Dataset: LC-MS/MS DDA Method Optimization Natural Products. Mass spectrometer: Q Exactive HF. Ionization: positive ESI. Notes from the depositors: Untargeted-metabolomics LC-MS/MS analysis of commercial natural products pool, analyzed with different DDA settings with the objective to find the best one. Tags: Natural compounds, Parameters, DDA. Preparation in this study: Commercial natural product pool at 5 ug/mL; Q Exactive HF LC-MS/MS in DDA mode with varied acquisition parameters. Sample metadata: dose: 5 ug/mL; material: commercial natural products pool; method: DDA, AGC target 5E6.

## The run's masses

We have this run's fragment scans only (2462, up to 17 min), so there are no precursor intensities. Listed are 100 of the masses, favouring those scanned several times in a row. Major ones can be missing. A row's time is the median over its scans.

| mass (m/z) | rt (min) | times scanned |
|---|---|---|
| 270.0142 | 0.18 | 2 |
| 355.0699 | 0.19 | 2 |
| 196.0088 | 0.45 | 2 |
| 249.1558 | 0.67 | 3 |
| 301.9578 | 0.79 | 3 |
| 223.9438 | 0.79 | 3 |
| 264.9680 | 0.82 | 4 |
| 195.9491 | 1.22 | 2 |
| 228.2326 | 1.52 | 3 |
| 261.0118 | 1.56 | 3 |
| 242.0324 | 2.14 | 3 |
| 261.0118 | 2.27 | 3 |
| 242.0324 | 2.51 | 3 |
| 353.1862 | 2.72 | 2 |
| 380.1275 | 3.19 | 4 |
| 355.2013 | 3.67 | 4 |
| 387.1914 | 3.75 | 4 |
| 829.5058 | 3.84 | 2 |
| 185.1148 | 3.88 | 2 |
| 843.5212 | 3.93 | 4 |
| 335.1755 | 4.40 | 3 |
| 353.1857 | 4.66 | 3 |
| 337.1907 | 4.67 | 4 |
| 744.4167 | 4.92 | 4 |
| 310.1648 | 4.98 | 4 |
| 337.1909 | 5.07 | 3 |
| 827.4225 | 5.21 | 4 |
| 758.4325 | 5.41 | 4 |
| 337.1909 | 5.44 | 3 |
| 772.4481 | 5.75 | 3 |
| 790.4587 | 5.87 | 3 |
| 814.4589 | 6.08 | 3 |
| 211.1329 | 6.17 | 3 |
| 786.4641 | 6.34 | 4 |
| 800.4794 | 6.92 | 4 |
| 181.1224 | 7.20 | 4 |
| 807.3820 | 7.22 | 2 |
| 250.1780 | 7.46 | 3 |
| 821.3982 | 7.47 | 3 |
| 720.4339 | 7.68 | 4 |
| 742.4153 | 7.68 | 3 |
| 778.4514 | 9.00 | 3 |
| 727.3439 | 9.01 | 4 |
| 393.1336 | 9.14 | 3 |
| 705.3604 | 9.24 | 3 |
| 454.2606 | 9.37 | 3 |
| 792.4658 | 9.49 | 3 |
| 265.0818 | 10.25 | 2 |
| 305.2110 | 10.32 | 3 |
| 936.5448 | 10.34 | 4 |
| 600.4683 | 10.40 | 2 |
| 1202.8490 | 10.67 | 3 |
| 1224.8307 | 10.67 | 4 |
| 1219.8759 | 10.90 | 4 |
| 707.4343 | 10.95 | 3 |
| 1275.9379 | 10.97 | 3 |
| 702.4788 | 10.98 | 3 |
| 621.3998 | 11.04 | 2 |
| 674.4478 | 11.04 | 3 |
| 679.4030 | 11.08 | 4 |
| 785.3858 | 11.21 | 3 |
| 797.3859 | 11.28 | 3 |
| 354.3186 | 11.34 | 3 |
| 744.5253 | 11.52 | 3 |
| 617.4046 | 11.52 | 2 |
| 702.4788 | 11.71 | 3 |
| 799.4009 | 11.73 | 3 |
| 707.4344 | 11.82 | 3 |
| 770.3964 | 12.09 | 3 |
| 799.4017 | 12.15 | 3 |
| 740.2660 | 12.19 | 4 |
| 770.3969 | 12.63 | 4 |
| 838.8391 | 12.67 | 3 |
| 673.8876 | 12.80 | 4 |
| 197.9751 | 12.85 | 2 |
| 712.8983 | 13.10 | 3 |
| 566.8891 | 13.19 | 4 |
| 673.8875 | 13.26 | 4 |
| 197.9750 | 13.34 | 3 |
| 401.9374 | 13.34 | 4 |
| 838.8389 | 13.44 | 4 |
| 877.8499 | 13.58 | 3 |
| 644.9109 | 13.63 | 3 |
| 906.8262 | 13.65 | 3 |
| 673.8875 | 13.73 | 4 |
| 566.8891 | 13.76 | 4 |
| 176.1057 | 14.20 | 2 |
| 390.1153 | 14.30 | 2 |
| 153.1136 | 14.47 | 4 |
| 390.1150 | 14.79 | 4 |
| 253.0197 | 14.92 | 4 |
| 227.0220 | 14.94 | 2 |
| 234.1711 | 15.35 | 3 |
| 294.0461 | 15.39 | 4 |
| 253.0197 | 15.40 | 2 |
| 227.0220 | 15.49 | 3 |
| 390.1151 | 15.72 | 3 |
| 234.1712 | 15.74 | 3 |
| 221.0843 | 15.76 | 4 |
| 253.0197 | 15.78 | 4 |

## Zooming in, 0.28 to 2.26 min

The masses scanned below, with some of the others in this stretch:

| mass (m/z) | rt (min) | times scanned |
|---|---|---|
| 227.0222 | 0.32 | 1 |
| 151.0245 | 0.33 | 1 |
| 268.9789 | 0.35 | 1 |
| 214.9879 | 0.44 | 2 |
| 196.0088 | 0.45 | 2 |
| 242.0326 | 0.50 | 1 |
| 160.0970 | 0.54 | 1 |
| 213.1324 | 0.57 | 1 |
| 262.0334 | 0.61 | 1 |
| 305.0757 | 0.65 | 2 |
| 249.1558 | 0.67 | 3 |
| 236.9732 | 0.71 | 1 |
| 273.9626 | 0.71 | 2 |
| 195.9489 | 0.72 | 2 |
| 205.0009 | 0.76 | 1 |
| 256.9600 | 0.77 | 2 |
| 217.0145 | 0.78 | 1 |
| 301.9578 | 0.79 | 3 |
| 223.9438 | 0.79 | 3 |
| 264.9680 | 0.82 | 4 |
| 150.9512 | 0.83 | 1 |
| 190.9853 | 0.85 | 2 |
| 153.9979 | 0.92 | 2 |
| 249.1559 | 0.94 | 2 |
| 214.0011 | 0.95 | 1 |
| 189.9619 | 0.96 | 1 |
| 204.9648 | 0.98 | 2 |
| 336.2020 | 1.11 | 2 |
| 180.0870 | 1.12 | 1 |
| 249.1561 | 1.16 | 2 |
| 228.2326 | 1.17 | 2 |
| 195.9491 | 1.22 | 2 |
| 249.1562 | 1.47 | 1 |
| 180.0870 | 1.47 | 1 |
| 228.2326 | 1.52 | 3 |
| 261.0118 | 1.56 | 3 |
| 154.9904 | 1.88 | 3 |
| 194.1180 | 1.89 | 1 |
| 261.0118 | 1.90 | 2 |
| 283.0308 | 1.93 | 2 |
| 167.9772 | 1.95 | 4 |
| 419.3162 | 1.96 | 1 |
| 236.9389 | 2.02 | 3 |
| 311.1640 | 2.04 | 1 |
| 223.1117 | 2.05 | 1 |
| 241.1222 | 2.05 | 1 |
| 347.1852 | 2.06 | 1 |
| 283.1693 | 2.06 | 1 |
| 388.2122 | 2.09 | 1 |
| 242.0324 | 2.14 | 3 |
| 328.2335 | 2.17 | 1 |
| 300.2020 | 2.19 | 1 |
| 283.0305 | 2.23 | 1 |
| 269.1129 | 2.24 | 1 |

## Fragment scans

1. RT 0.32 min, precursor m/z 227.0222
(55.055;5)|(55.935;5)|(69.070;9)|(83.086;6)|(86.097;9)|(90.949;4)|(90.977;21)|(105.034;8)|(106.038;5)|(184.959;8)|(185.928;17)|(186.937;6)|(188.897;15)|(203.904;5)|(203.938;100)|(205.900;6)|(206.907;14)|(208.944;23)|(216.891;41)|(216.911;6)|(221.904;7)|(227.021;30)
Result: Likely inorganic or metal-containing ion. (p = 0.80)

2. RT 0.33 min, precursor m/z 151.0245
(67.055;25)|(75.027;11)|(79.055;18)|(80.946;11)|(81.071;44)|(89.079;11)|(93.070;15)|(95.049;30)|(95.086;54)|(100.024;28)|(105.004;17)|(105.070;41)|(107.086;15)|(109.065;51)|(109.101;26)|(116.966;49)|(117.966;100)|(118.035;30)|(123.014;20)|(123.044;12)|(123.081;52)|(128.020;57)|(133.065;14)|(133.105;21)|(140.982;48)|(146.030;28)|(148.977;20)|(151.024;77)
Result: Unassigned.

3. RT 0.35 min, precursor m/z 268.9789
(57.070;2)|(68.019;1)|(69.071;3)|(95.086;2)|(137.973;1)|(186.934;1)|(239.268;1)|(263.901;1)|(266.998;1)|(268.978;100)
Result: Likely inorganic or metal-containing ion. A better scan would help confirm this. (p = 0.78)

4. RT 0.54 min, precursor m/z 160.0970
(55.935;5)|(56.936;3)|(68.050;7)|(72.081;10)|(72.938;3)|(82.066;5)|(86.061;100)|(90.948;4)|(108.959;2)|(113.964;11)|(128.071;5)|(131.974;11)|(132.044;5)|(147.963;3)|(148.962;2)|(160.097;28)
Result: C7H14NO3+; most likely C7H13NO3 as [M+H]+. No structure assigned. (p = 0.97).
Annotated peaks:
  m/z 160.097 C7H14NO3+ (precursor)
  m/z 128.071 C6H10NO2+ loss of CH4O
  m/z 86.061 C4H8NO+ loss of C3H6O2
  m/z 82.066 C5H8N+ loss of C2H6O3
  m/z 72.081 C4H10N+ loss of C3H4O3
  m/z 68.050 C4H6N+ loss of C3H8O3

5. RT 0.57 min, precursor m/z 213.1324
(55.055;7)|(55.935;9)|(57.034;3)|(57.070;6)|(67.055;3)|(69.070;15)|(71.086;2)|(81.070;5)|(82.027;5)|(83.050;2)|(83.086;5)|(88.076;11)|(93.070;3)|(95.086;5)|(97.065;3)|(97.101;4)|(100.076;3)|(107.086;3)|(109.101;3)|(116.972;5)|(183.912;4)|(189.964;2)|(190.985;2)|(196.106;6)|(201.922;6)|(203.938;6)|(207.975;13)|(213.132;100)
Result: The ion is C7H18N4NaO2+. Another ion of the same compound would help confirm this. (p = 0.91).
Annotated peaks:
  m/z 213.132 C7H18N4NaO2+ (precursor)
  m/z 196.106 C7H15N3NaO2+ loss of NH3
  m/z 100.076 C5H10NO+
  m/z 88.076 C4H10NO+
  m/z 83.050 C5H7O+
  m/z 82.027 C2H5NNaO+
  m/z 71.086 C5H11+
  m/z 69.070 C5H9+
  m/z 67.055 C5H7+
  m/z 57.070 C4H9+
  m/z 57.034 C3H5O+
  m/z 55.055 C4H7+

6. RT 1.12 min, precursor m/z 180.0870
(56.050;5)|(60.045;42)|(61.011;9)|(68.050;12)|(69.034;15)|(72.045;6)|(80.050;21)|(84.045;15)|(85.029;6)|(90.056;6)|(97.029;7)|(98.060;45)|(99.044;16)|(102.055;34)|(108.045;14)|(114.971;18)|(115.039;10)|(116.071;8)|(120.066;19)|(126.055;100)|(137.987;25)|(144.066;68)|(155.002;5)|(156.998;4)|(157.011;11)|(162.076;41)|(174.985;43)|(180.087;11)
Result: C6H14NO5+; most likely C6H13NO5 as [M+H]+. No structure assigned. (p = 0.98).
Annotated peaks:
  m/z 180.087 C6H14NO5+ (precursor)
  m/z 162.076 C6H12NO4+ loss of H2O
  m/z 144.066 C6H10NO3+ loss of 2 H2O
  m/z 126.055 C6H8NO2+ loss of 3 H2O
  m/z 120.066 C4H10NO3+ loss of C2H4O2
  m/z 116.071 C5H10NO2+ loss of CH2O2 + H2O
  m/z 115.039 C5H7O3+
  m/z 108.045 C6H6NO+
  m/z 102.055 C4H8NO2+ loss of C2H6O3
  m/z 99.044 C5H7O2+
  m/z 98.060 C5H8NO+
  m/z 97.029 C5H5O2+
  m/z 90.056 C3H8NO2+ loss of C3H6O3
  m/z 85.029 C4H5O2+
  m/z 84.045 C4H6NO+
  m/z 80.050 C5H6N+
  m/z 72.045 C3H6NO+
  m/z 69.034 C4H5O+
  m/z 68.050 C4H6N+
  m/z 60.045 C2H6NO+
  m/z 56.050 C3H6N+
Possible structures for C6H13NO5 [M+H]+ (probability):
  azepane-2,3,4,5,6-pentol, OC1CNC(O)C(O)C(O)C1O, p=0.06
  Nojirimycin, OCC1NC(O)C(O)C(O)C1O, p=0.04
  5-[(1S)-1,2-dihydroxyethyl]pyrrolidine-2,3,4-triol, OCC(O)C1NC(O)C(O)C1O, p=0.04
  none of these, p=0.86

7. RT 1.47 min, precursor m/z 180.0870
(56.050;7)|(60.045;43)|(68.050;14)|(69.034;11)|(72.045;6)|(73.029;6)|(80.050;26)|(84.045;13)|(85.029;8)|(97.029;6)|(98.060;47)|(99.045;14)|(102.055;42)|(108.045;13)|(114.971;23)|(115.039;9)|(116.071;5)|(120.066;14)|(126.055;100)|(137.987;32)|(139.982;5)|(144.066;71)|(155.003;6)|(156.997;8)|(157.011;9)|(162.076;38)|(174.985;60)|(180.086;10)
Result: C6H14NO5+; most likely C6H13NO5 as [M+H]+. No structure assigned. (p = 0.98).
Annotated peaks:
  m/z 180.086 C6H14NO5+ (precursor)
  m/z 162.076 C6H12NO4+ loss of H2O
  m/z 144.066 C6H10NO3+ loss of 2 H2O
  m/z 126.055 C6H8NO2+ loss of 3 H2O
  m/z 120.066 C4H10NO3+ loss of C2H4O2
  m/z 116.071 C5H10NO2+ loss of CH2O2 + H2O
  m/z 115.039 C5H7O3+
  m/z 108.045 C6H6NO+
  m/z 102.055 C4H8NO2+ loss of C2H6O3
  m/z 99.045 C5H7O2+
  m/z 98.060 C5H8NO+
  m/z 97.029 C5H5O2+
  m/z 85.029 C4H5O2+
  m/z 84.045 C4H6NO+
  m/z 80.050 C5H6N+
  m/z 73.029 C3H5O2+
  m/z 72.045 C3H6NO+
  m/z 69.034 C4H5O+
  m/z 68.050 C4H6N+
  m/z 60.045 C2H6NO+
  m/z 56.050 C3H6N+
Possible structures for C6H13NO5 [M+H]+ (probability):
  azepane-2,3,4,5,6-pentol, OC1CNC(O)C(O)C(O)C1O, p=0.06
  Nojirimycin, OCC1NC(O)C(O)C(O)C1O, p=0.04
  5-[(1S)-1,2-dihydroxyethyl]pyrrolidine-2,3,4-triol, OCC(O)C1NC(O)C(O)C1O, p=0.04
  none of these, p=0.86

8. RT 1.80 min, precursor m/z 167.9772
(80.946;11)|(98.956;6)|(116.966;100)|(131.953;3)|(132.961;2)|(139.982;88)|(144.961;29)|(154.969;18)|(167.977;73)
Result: Likely inorganic or metal-containing ion. (p = 0.80)

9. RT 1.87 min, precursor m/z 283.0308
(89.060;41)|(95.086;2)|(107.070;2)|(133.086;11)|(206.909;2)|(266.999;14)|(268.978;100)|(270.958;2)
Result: Likely inorganic or metal-containing ion. A better scan would help confirm this. (p = 0.76)

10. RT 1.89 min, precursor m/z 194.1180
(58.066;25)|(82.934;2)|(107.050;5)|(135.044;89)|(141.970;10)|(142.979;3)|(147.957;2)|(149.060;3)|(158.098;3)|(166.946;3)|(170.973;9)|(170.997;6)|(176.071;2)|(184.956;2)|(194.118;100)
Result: C11H16NO2+; most likely C11H15NO2 as [M+H]+. No structure assigned. A better scan would help confirm this. (p = 0.75).
Annotated peaks:
  m/z 194.118 C11H16NO2+ (precursor)
  m/z 135.044 C8H7O2+ loss of C3H9N
  m/z 107.050 C7H7O+ loss of C4H9NO
  m/z 58.066 C3H8N+

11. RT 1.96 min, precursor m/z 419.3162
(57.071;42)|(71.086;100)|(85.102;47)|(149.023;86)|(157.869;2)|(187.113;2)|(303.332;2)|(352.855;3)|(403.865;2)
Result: C26H43O4+; most likely C26H42O4 as [M+H]+. No structure assigned. (p = 0.98).
Annotated peaks:
  m/z 149.023 C8H5O3+
  m/z 85.102 C6H13+
  m/z 71.086 C5H11+
  m/z 57.071 C4H9+

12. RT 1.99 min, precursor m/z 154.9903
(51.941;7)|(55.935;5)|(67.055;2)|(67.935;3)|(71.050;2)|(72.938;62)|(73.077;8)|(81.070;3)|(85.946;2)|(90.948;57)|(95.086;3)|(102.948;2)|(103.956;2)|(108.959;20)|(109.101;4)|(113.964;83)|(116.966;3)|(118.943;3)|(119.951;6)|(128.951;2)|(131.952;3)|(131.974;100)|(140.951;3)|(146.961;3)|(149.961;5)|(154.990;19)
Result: Likely inorganic or metal-containing ion. (p = 0.80)

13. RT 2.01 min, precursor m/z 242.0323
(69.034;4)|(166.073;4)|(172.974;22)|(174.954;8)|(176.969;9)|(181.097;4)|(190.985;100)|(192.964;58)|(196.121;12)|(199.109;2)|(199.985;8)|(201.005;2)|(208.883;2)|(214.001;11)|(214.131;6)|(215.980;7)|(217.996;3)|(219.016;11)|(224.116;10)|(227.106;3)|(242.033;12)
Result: Likely inorganic or metal-containing ion. (p = 0.80)

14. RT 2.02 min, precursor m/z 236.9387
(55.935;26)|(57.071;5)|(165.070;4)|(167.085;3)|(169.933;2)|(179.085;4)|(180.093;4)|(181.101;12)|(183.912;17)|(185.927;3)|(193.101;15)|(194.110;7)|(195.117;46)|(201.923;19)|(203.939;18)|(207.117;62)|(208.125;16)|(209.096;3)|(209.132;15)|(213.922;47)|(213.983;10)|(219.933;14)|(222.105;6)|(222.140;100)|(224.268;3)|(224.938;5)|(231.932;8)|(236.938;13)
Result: Likely inorganic or metal-containing ion. A better scan would help confirm this. (p = 0.78)

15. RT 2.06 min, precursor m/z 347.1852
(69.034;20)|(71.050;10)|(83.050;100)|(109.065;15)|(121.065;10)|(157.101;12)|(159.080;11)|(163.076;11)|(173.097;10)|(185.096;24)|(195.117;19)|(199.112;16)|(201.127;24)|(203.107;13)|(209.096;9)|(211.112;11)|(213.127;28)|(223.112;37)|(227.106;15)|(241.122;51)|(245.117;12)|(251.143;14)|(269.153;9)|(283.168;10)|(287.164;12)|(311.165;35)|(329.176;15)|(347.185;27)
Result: The ion is C20H27O5+. (p = 1.00).
Annotated peaks:
  m/z 347.185 C20H27O5+ (precursor)
  m/z 329.176 C20H25O4+ loss of H2O
  m/z 311.165 C20H23O3+ loss of 2 H2O
  m/z 287.164 C18H23O3+ loss of C2H4O2
  m/z 269.153 C18H21O2+ loss of C2H6O3
  m/z 251.143 C18H19O+
  m/z 245.117 C15H17O3+
  m/z 241.122 C16H17O2+
  m/z 227.106 C15H15O2+
  m/z 213.127 C15H17O+
  m/z 211.112 C15H15O+
  m/z 203.107 C13H15O2+
  m/z 201.127 C14H17O+
  m/z 199.112 C14H15O+
  m/z 195.117 C15H15+
  m/z 185.096 C13H13O+
  m/z 173.097 C12H13O+
  m/z 163.076 C10H11O2+
  m/z 159.080 C11H11O+
  m/z 157.101 C12H13+
  m/z 121.065 C8H9O+
  m/z 109.065 C7H9O+
  m/z 83.050 C5H7O+
  m/z 71.050 C4H7O+
  m/z 69.034 C4H5O+

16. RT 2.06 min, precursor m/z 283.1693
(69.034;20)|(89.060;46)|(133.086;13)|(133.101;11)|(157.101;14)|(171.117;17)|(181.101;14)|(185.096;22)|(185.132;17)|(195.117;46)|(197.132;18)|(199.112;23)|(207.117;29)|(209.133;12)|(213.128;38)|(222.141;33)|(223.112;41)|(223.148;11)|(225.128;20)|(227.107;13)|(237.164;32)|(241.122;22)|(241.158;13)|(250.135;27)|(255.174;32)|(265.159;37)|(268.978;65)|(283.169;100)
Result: The ion is C19H23O2+. (p = 0.99).
Annotated peaks:
  m/z 283.169 C19H23O2+ (precursor)
  m/z 265.159 C19H21O+ loss of H2O
  m/z 255.174 C18H23O+ loss of CO
  m/z 250.135 C18H18O+•
  m/z 241.122 C16H17O2+ loss of C3H6
  m/z 237.164 C18H21+ loss of CH2O2
  m/z 227.107 C15H15O2+ loss of C4H8
  m/z 225.128 C16H17O+ loss of C3H6O
  m/z 223.148 C17H19+ loss of C2H4O2
  m/z 223.112 C16H15O+ loss of C3H8O
  m/z 222.141 C17H18+•
  m/z 213.128 C15H17O+ loss of C4H6O
  m/z 209.133 C16H17+ loss of C3H6O2
  m/z 207.117 C16H15+ loss of C3H8O2
  m/z 199.112 C14H15O+ loss of C5H8O
  m/z 197.132 C15H17+ loss of C4H6O2
  m/z 195.117 C15H15+ loss of C4H8O2
  m/z 185.132 C14H17+ loss of C5H6O2
  m/z 185.096 C13H13O+ loss of C6H10O
  m/z 181.101 C14H13+
  m/z 171.117 C13H15+
  m/z 157.101 C12H13+
  m/z 133.101 C10H13+
  m/z 69.034 C4H5O+

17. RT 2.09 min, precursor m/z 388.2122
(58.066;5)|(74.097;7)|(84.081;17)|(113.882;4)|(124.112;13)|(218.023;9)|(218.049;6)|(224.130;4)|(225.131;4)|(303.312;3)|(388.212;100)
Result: Ion formula probably C22H30NO5+. A better scan would help confirm this. (p = 0.78).
Annotated peaks:
  m/z 388.212 C22H30NO5+ (precursor)
  m/z 124.112 C8H14N+
  m/z 84.081 C5H10N+
  m/z 74.097 C4H12N+
  m/z 58.066 C3H8N+

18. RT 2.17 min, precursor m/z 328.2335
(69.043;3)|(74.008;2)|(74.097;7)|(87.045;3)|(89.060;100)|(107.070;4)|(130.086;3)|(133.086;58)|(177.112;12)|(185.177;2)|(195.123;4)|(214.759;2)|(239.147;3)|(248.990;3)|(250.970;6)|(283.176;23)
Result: Tentatively CCOCCOCCOCCOCCOCCOCCO (C14H30O7, [M+NH4]+). (p = 0.61).
Annotated peaks:
  m/z 283.176 C12H27O7+ loss of C2H7N
  m/z 177.112 C8H17O4+
  m/z 133.086 C6H13O3+
  m/z 89.060 C4H9O2+
Possible structures for C14H30O7 [M+NH4]+ (probability):
  CCOCCOCCOCCOCCOCCOCCO, p=0.61
  none of these, p=0.39

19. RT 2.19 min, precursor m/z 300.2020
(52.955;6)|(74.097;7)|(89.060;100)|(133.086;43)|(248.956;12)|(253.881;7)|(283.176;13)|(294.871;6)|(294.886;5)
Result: Hexaethylene glycol, OCCOCCOCCOCCOCCOCCO; C12H26O7, [M+NH4]+. No standard was run. (p = 0.93).
Annotated peaks:
  m/z 283.176 C12H27O7+ loss of NH3
  m/z 133.086 C6H13O3+ from *CCOCCOCCO
  m/z 89.060 C4H9O2+ from *CCOCCO
Possible structures for C12H26O7 [M+NH4]+ (probability):
  Hexaethylene glycol, OCCOCCOCCOCCOCCOCCO, p=0.93
  none of these, p=0.07

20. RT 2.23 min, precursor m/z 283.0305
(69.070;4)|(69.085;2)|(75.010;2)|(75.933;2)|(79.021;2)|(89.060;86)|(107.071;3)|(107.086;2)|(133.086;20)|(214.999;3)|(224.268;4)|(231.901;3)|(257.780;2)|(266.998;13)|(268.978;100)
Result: Likely inorganic or metal-containing ion. A better scan would help confirm this. (p = 0.78)

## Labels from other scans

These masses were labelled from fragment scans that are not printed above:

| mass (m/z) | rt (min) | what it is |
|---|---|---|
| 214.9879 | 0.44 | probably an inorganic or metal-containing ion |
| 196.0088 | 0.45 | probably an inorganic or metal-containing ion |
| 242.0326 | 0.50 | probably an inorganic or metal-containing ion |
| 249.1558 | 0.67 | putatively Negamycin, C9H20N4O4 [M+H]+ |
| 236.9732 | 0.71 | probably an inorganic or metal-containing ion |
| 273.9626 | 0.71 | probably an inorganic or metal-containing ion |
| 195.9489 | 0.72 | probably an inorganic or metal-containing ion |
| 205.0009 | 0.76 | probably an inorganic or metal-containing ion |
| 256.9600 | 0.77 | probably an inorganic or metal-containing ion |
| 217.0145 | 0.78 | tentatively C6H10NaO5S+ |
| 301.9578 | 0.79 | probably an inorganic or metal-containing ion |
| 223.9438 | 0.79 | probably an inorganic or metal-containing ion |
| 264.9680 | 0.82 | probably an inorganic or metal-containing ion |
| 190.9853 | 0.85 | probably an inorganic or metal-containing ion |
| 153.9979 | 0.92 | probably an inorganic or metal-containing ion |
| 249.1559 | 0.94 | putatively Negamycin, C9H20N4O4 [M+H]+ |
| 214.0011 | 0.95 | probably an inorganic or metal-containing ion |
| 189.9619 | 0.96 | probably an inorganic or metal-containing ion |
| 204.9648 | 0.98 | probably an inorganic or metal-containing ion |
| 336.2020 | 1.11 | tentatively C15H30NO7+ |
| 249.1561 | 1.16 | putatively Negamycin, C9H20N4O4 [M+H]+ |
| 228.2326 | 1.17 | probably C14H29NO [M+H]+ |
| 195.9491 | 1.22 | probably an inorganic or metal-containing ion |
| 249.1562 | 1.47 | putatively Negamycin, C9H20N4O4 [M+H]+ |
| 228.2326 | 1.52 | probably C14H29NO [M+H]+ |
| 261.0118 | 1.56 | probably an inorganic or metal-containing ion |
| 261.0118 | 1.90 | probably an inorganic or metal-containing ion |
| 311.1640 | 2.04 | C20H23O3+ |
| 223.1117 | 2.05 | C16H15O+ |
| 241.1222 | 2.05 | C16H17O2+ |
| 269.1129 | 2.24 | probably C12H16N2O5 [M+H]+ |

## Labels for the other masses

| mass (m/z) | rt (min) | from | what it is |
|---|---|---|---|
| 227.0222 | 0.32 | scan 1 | probably an inorganic or metal-containing ion |
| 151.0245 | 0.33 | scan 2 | unknown |
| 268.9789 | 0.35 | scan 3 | probably an inorganic or metal-containing ion |
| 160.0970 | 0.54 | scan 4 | probably C7H13NO3 [M+H]+ |
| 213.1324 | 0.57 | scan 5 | probably C7H18N4NaO2+ |
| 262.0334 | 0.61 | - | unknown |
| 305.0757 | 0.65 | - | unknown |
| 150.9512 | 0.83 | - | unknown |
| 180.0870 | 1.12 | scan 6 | probably C6H13NO5 [M+H]+ |
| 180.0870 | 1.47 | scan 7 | probably C6H13NO5 [M+H]+ |
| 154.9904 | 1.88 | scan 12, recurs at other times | probably an inorganic or metal-containing ion (perhaps background, or a peak's tail) |
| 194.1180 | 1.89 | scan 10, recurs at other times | probably C11H15NO2 [M+H]+ (perhaps background, or a peak's tail) |
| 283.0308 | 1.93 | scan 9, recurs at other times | probably an inorganic or metal-containing ion (perhaps background, or a peak's tail) |
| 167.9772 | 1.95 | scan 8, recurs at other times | probably an inorganic or metal-containing ion (perhaps background, or a peak's tail) |
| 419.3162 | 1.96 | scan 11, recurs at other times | probably C26H42O4 [M+H]+ (perhaps background, or a peak's tail) |
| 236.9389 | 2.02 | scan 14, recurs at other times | probably an inorganic or metal-containing ion (perhaps background, or a peak's tail) |
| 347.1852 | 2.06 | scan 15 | C20H27O5+ |
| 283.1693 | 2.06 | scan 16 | C19H23O2+ |
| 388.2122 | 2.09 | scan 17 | tentatively C22H30NO5+ |
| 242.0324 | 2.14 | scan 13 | probably an inorganic or metal-containing ion |
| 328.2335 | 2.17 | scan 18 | tentatively CCOCCOCCOCCOCCOCCOCCO, C14H30O7 [M+NH4]+, usually a lab contaminant |
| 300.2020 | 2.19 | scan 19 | Hexaethylene glycol, C12H26O7 [M+NH4]+, usually a lab contaminant |
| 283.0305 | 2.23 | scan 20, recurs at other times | probably an inorganic or metal-containing ion (perhaps background, or a peak's tail) |